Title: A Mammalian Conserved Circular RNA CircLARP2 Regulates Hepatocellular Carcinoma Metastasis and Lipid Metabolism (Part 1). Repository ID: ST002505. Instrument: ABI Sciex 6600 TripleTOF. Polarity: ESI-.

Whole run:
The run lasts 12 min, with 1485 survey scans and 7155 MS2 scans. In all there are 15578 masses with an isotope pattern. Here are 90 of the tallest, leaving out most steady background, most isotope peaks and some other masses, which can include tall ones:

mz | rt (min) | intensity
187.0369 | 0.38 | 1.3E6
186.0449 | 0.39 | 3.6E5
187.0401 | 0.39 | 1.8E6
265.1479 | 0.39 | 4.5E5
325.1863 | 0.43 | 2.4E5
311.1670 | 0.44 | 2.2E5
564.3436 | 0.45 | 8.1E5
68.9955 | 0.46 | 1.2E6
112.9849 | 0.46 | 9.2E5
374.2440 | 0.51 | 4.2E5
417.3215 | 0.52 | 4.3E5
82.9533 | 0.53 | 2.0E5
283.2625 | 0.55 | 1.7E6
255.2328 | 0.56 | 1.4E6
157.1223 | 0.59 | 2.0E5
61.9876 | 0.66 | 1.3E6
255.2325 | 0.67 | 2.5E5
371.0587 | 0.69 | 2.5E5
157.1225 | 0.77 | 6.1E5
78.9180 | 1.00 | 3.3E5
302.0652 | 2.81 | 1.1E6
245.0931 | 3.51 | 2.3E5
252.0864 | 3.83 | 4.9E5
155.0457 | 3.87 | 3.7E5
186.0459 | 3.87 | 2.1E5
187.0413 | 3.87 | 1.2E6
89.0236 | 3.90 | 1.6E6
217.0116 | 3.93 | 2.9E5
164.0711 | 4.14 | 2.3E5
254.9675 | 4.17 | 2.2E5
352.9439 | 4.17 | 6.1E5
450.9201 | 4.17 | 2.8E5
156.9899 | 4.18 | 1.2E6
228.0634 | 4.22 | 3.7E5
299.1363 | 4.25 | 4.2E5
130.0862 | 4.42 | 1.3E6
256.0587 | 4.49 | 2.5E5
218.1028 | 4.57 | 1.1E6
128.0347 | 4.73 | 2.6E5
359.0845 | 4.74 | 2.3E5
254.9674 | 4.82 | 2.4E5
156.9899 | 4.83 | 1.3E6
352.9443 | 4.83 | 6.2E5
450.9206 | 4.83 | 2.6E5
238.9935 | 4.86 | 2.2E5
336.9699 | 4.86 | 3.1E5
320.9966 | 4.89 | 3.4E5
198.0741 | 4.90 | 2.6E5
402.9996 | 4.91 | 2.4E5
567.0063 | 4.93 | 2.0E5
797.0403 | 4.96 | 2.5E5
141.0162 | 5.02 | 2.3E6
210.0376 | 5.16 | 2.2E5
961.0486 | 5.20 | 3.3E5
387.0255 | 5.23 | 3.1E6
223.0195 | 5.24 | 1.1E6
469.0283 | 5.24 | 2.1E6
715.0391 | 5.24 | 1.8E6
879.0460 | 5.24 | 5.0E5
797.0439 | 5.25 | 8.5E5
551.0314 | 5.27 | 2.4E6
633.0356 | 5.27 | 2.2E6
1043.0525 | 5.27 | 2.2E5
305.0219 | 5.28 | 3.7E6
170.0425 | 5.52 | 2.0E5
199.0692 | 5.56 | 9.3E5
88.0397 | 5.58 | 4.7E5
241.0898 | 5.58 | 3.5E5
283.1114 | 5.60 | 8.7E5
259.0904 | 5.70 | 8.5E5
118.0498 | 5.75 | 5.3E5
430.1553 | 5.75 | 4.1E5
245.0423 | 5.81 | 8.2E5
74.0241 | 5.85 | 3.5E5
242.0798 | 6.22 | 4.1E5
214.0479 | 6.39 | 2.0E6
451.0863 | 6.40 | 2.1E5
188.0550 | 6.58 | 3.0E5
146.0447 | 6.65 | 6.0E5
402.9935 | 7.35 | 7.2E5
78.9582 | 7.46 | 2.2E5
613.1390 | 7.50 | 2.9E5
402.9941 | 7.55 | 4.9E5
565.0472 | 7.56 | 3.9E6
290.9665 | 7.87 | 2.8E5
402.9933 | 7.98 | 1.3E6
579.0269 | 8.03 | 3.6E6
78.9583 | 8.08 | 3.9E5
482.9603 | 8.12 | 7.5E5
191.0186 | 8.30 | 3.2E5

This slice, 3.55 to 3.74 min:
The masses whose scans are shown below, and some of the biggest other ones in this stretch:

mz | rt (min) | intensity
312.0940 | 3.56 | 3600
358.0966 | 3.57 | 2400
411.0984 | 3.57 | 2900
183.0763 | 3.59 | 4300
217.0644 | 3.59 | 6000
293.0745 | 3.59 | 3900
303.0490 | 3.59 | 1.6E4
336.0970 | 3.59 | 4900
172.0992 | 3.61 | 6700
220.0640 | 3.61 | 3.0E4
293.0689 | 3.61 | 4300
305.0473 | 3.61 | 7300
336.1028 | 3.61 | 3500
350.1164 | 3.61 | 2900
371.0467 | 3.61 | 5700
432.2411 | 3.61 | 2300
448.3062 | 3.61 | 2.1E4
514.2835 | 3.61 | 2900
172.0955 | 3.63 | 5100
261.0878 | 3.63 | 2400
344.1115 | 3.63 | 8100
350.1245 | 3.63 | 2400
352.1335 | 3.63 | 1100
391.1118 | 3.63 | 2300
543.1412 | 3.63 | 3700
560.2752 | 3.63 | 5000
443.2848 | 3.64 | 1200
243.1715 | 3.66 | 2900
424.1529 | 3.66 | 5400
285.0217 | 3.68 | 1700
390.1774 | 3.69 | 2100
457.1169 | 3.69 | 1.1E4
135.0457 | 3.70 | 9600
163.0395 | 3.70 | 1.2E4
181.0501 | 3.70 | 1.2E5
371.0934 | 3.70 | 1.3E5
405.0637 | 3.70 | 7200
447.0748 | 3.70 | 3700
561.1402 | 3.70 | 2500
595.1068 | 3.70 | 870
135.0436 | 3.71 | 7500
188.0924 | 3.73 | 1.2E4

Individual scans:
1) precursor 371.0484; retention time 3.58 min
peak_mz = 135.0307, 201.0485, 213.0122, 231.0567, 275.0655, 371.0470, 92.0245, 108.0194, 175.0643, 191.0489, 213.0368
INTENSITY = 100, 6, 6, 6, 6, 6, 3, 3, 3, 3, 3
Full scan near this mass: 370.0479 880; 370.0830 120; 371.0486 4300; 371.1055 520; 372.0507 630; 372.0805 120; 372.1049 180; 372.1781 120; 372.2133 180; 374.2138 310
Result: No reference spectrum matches. Tentative formulas, best first: C13H15N4O5S2-, score 0.38.

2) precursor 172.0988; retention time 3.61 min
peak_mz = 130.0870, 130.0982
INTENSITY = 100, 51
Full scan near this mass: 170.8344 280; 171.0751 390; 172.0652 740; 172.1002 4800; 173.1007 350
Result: Ion C8H14NO3-, likely [M-H]- of C8H15NO3; structure open. Class: Carboxylic acids and derivatives. This scan alone may not settle the call.
Annotated peaks:
  m/z 130.0870 C6H12NO2-
Structure candidates for C8H15NO3 [M-H]-, most likely first:
  N-acetyl-l-leucine, CC(=O)NC(CC(C)C)C(=O)O 0.15
  N-acetyl-d-norleucine, CCCCC(NC(C)=O)C(=O)O 0.11
  N-Acetyl-allo-isoleucine, CCC(C)C(NC(C)=O)C(=O)O 0.07
  none of these 0.67

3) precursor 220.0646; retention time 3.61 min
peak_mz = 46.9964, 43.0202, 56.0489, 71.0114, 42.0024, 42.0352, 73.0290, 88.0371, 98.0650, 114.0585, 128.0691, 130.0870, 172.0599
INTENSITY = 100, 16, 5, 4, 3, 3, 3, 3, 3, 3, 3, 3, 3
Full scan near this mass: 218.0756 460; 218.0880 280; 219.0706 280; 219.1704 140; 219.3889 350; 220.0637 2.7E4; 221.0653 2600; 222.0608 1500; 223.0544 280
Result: Tentatively N-lactoyl-Methionine, CSCCC(NC(=O)C(C)O)C(=O)O (C8H15NO4S, [M-H]-). Class: Carboxylic acids and derivatives.
Annotated peaks:
  m/z 46.9964 CH3S-
Structure candidates for C8H15NO4S [M-H]-, most likely first:
  N-lactoyl-Methionine, CSCCC(NC(=O)C(C)O)C(=O)O 0.64
  none of these 0.36

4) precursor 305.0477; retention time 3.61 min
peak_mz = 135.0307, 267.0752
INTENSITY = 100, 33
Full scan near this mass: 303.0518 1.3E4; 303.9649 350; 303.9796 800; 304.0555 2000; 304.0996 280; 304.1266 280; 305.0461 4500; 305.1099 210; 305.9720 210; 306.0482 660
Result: Ion C10H12ClN4O5-, likely [M+Cl]- of C10H12N4O5; structure open. What was isolated is the M+2 isotope of that ion.

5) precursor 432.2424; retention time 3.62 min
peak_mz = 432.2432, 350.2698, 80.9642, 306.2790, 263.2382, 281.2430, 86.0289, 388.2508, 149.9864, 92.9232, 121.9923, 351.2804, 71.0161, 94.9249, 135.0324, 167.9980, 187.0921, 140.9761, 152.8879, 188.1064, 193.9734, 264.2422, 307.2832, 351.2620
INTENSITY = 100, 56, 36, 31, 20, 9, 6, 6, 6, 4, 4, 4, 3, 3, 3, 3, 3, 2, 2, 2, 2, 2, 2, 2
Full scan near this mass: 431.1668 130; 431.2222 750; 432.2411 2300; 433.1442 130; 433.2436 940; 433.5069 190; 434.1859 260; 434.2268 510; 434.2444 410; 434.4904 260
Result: Best ion formula, uncertain: C21H38NO6S-.
Annotated peaks:
  m/z 80.9642 HO3S-
  m/z 121.9923 C2H4NO3S-
  m/z 149.9864 C3H4NO4S-
  m/z 167.9980 C3H6NO5S-
  m/z 263.2382 C18H31O-
  m/z 306.2790 C20H36NO-
  m/z 350.2698 C21H36NO3-
  m/z 388.2508 C20H38NO4S-
  m/z 432.2432 C21H38NO6S- (precursor)

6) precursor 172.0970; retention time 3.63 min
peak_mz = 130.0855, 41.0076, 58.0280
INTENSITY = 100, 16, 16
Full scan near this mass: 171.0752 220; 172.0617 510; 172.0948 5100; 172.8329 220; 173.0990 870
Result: Ion C8H14NO3-, likely [M-H]- of C8H15NO3; structure open. Some main peaks are unassigned, so the spectrum may be mixed.

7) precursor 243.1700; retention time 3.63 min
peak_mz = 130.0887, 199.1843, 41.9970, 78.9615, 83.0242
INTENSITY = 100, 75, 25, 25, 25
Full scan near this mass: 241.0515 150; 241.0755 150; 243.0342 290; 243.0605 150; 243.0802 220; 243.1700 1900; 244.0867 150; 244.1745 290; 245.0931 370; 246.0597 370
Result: Best ion formula, uncertain: C12H23N2O3-. This scan alone may not settle the call.

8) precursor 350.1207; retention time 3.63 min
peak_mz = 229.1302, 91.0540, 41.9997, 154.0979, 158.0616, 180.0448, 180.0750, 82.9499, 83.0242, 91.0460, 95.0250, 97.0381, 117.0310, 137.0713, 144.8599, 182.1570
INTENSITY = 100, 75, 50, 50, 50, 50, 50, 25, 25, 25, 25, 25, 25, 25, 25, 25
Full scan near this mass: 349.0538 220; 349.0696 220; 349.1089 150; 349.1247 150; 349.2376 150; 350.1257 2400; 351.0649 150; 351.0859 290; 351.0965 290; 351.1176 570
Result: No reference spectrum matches. Tentative formulas, best first: C12H20N3O9-, score 0.13. Low-mass fragments fit 154.0979 C7H12N3O-, 95.0250 C4H3N2O-, 83.0242 C3H3N2O-.

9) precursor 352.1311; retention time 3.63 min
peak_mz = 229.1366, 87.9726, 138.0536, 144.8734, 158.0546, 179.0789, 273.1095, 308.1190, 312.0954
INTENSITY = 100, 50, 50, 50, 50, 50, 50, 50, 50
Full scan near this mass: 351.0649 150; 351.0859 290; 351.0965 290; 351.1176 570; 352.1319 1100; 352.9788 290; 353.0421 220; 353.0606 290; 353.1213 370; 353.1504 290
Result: Ion C14H23N3NaO4S-, likely [M+Na-2H]- of C14H25N3O4S; structure open. This ion alone may not settle the call.
Annotated peaks:
  m/z 138.0536 C5H9NNaO2-
  m/z 158.0546 C3H9N3NaO3-
  m/z 179.0789 C7H12N2NaO2-
  m/z 308.1190 C13H21N2NaO3S-•

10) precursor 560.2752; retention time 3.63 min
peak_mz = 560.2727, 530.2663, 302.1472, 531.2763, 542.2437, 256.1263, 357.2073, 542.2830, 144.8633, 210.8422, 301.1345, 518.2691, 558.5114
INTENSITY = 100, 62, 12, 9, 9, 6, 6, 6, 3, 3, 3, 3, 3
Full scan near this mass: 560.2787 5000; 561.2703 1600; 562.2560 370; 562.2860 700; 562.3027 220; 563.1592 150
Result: Tentatively the lipid LPS 18:0 (C24H48NO9P, [M+Cl]-). This ion alone may not settle the call.
Annotated peaks:
  m/z 530.2663 C23H46ClNO8P-
  m/z 560.2727 C24H48ClNO9P- (precursor)

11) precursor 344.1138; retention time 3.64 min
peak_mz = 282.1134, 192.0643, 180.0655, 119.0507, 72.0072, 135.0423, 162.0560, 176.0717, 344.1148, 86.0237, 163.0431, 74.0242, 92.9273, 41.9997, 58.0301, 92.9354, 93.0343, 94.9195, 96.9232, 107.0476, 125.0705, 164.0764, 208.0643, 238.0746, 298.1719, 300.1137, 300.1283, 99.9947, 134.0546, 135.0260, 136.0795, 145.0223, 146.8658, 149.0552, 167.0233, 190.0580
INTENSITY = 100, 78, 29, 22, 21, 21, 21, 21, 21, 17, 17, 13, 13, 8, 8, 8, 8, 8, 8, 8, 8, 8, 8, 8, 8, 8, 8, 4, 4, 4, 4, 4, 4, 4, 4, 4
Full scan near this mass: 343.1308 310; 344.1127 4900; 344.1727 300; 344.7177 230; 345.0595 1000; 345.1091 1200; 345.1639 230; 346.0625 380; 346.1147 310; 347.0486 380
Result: Ion C18H18NO6-, likely [M-H]- of C18H19NO6; structure open. This scan alone may not settle the call.
Annotated peaks:
  m/z 58.0301 C2H4NO-
  m/z 74.0242 C2H4NO2-
  m/z 86.0237 C3H4NO2-
  m/z 93.0343 C6H5O-
  m/z 119.0507 C8H7O-
  m/z 162.0560 C9H8NO2-
  m/z 176.0717 C10H10NO2-
  m/z 180.0655 C9H10NO3-
  m/z 282.1134 C17H16NO3-
  m/z 344.1148 C18H18NO6- (precursor)

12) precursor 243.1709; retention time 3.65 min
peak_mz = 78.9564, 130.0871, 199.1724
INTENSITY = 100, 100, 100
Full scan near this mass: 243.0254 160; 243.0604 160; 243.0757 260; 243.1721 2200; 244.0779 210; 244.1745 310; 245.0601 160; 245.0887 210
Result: Best ion formula, uncertain: C12H23N2O3-. Some main peaks are unassigned, so the spectrum may be mixed.

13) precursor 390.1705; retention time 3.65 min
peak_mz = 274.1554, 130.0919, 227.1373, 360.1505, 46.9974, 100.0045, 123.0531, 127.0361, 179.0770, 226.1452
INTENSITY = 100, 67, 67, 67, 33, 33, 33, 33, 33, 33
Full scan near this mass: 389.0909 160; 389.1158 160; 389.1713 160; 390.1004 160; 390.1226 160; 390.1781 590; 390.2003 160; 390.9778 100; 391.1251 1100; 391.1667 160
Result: Best ion formula, uncertain: C16H28N3O6S-. This ion alone may not settle the call.
Annotated peaks:
  m/z 100.0045 C3H2NO3-
  m/z 179.0770 C10H13NS-•
  m/z 226.1452 C12H20NO3-
  m/z 274.1554 C15H20N3O2-

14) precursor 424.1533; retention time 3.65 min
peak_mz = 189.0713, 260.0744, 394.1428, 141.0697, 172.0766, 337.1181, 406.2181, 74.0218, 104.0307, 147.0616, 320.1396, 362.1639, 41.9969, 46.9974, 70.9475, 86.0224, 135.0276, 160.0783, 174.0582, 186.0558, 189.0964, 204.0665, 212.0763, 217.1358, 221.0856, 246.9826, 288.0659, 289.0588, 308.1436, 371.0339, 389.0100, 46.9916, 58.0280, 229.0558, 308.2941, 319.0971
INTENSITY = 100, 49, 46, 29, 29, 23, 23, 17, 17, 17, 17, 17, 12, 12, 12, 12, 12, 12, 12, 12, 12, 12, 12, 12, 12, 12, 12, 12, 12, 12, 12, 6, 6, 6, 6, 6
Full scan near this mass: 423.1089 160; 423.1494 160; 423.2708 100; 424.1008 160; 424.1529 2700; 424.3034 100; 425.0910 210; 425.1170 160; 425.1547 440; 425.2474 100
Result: Ion C19H26N3O6S-, likely [M-H]- of C19H27N3O6S; structure open. Class: Polypeptides. This scan alone may not settle the call.
Annotated peaks:
  m/z 135.0276 C8H7S-
  m/z 141.0697 C11H9-
  m/z 172.0766 C11H10NO-
  m/z 174.0582 C7H12NO2S-
  m/z 189.0713 C15H9-
  m/z 189.0964 C9H17O2S-
  m/z 204.0665 C11H10NO3-
  m/z 221.0856 C9H17O4S-
  m/z 260.0744 C14H14NO2S-
  m/z 288.0659 C10H14N3O5S-
  m/z 289.0588 C14H11NO6-•
  m/z 308.1436 C15H22N3O2S-
  m/z 319.0971 C12H19N2O6S-
  m/z 320.1396 C19H18N3O2-
  m/z 337.1181 C19H17N2O4-
  m/z 394.1428 C18H24N3O5S-
Structure candidates for C19H27N3O6S [M-H]-, most likely first:
  CSCCC(NC(C)=O)C(=O)NC(Cc1ccccc1)C(=O)NC(CO)C(=O)O (in silico) 0.20
  none of these 0.80

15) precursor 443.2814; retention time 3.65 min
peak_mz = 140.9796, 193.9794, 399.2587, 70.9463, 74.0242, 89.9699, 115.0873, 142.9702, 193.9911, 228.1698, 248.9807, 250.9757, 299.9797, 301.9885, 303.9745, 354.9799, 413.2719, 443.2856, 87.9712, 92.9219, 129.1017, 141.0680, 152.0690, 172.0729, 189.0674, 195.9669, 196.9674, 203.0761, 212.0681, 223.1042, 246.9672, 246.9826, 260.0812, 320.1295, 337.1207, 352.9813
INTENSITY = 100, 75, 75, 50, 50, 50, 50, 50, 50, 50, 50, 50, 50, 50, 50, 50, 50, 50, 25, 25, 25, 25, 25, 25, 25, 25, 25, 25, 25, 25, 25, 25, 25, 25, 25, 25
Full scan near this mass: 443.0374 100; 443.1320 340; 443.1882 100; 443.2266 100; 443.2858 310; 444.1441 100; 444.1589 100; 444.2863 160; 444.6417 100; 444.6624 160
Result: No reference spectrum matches. No confident formula. Neutral losses: CH2O to 413.2719. Low-mass fragments fit 115.0873 C5H11N2O-, 74.0242 C2H4NO2-.

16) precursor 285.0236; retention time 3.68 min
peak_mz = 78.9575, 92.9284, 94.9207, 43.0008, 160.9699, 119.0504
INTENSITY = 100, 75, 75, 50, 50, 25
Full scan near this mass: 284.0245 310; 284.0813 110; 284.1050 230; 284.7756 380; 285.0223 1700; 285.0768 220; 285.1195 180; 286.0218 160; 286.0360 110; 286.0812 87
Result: Reads as inorganic or metal-containing ion.

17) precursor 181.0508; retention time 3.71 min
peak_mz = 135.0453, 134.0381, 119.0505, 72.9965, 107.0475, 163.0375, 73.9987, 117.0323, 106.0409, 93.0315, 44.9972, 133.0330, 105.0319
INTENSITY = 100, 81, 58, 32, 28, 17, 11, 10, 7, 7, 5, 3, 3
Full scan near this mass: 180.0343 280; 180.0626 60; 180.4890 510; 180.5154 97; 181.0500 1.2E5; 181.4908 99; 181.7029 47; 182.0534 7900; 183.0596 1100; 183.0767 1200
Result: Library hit: Hydroxyphenyllactic acid; C9H10O4; [M-H]-; O=C(O)C(O)Cc1ccc(O)cc1. Compound class: Phenylpropanoids and polyketides > Phenylpropanoic acids.
Annotated peaks:
  m/z 119.0505 C8H7O-
  m/z 134.0381 C8H6O2-•
  m/z 135.0453 C8H7O2-

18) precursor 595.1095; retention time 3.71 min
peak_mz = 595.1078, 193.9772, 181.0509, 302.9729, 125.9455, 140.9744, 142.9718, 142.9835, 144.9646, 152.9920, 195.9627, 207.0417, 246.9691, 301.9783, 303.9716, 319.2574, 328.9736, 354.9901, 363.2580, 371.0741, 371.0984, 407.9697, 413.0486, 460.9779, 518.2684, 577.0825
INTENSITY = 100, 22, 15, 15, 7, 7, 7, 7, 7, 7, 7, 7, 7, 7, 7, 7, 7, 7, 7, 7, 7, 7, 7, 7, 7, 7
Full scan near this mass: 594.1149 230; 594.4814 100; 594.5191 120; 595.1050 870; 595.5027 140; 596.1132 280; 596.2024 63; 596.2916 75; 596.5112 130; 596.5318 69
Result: Best ion formula, uncertain: C29H23O14-. This ion alone may not settle the call.

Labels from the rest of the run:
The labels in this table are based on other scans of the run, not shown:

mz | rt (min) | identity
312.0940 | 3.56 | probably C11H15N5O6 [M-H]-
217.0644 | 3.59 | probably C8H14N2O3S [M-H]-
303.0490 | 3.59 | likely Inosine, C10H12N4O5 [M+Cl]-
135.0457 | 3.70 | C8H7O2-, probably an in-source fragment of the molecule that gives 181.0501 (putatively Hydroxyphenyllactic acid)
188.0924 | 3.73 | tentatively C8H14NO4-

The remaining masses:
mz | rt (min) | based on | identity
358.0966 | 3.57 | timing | probably [M+HCOO]- of the molecule that gives 312.0940 (C11H15N5O6)
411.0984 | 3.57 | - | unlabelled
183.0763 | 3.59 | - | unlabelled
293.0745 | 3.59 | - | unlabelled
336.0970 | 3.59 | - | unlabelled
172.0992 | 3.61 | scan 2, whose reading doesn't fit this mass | unlabelled
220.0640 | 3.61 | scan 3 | tentatively N-lactoyl-Methionine, C8H15NO4S [M-H]-
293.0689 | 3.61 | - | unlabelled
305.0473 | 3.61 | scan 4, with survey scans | probably an isotope peak of 303.0490
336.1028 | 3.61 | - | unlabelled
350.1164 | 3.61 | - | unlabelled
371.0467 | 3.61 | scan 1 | unlabelled
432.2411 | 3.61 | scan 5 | tentatively C21H38NO6S-
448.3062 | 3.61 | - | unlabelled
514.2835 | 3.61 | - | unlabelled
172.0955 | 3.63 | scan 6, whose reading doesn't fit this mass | unlabelled
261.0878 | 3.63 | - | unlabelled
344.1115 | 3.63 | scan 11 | probably C18H19NO6 [M-H]-
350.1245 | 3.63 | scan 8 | unlabelled
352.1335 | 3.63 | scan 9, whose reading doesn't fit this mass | unlabelled
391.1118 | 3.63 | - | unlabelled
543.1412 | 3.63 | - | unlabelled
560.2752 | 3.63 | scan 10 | tentatively LPS 18:0, C24H48NO9P [M+Cl]-
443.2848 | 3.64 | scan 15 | unlabelled
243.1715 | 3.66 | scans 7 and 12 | tentatively C12H23N2O3-
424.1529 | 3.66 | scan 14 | probably C19H27N3O6S [M-H]-
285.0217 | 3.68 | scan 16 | probably an inorganic or metal-containing ion
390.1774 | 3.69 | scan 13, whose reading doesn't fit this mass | unlabelled
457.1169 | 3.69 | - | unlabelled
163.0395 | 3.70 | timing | probably [M-H-H2O]- of the molecule that gives 181.0501 (putatively Hydroxyphenyllactic acid)
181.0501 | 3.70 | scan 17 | putatively Hydroxyphenyllactic acid, C9H10O4 [M-H]-
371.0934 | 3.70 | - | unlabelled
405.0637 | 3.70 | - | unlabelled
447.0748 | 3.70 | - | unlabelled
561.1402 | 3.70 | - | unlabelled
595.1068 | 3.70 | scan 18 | tentatively C29H23O14-
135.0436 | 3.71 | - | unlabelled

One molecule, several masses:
- At 3.56 min, 2 masses probably come from one molecule, C11H15N5O6: 312.0940 [M-H]- and 358.0966 [M+HCOO]-.
- At 3.70 min, 3 masses probably come from one molecule, putatively Hydroxyphenyllactic acid (C9H10O4): 181.0501 [M-H]-, 163.0395 [M-H-H2O]- and 135.0457 fragment.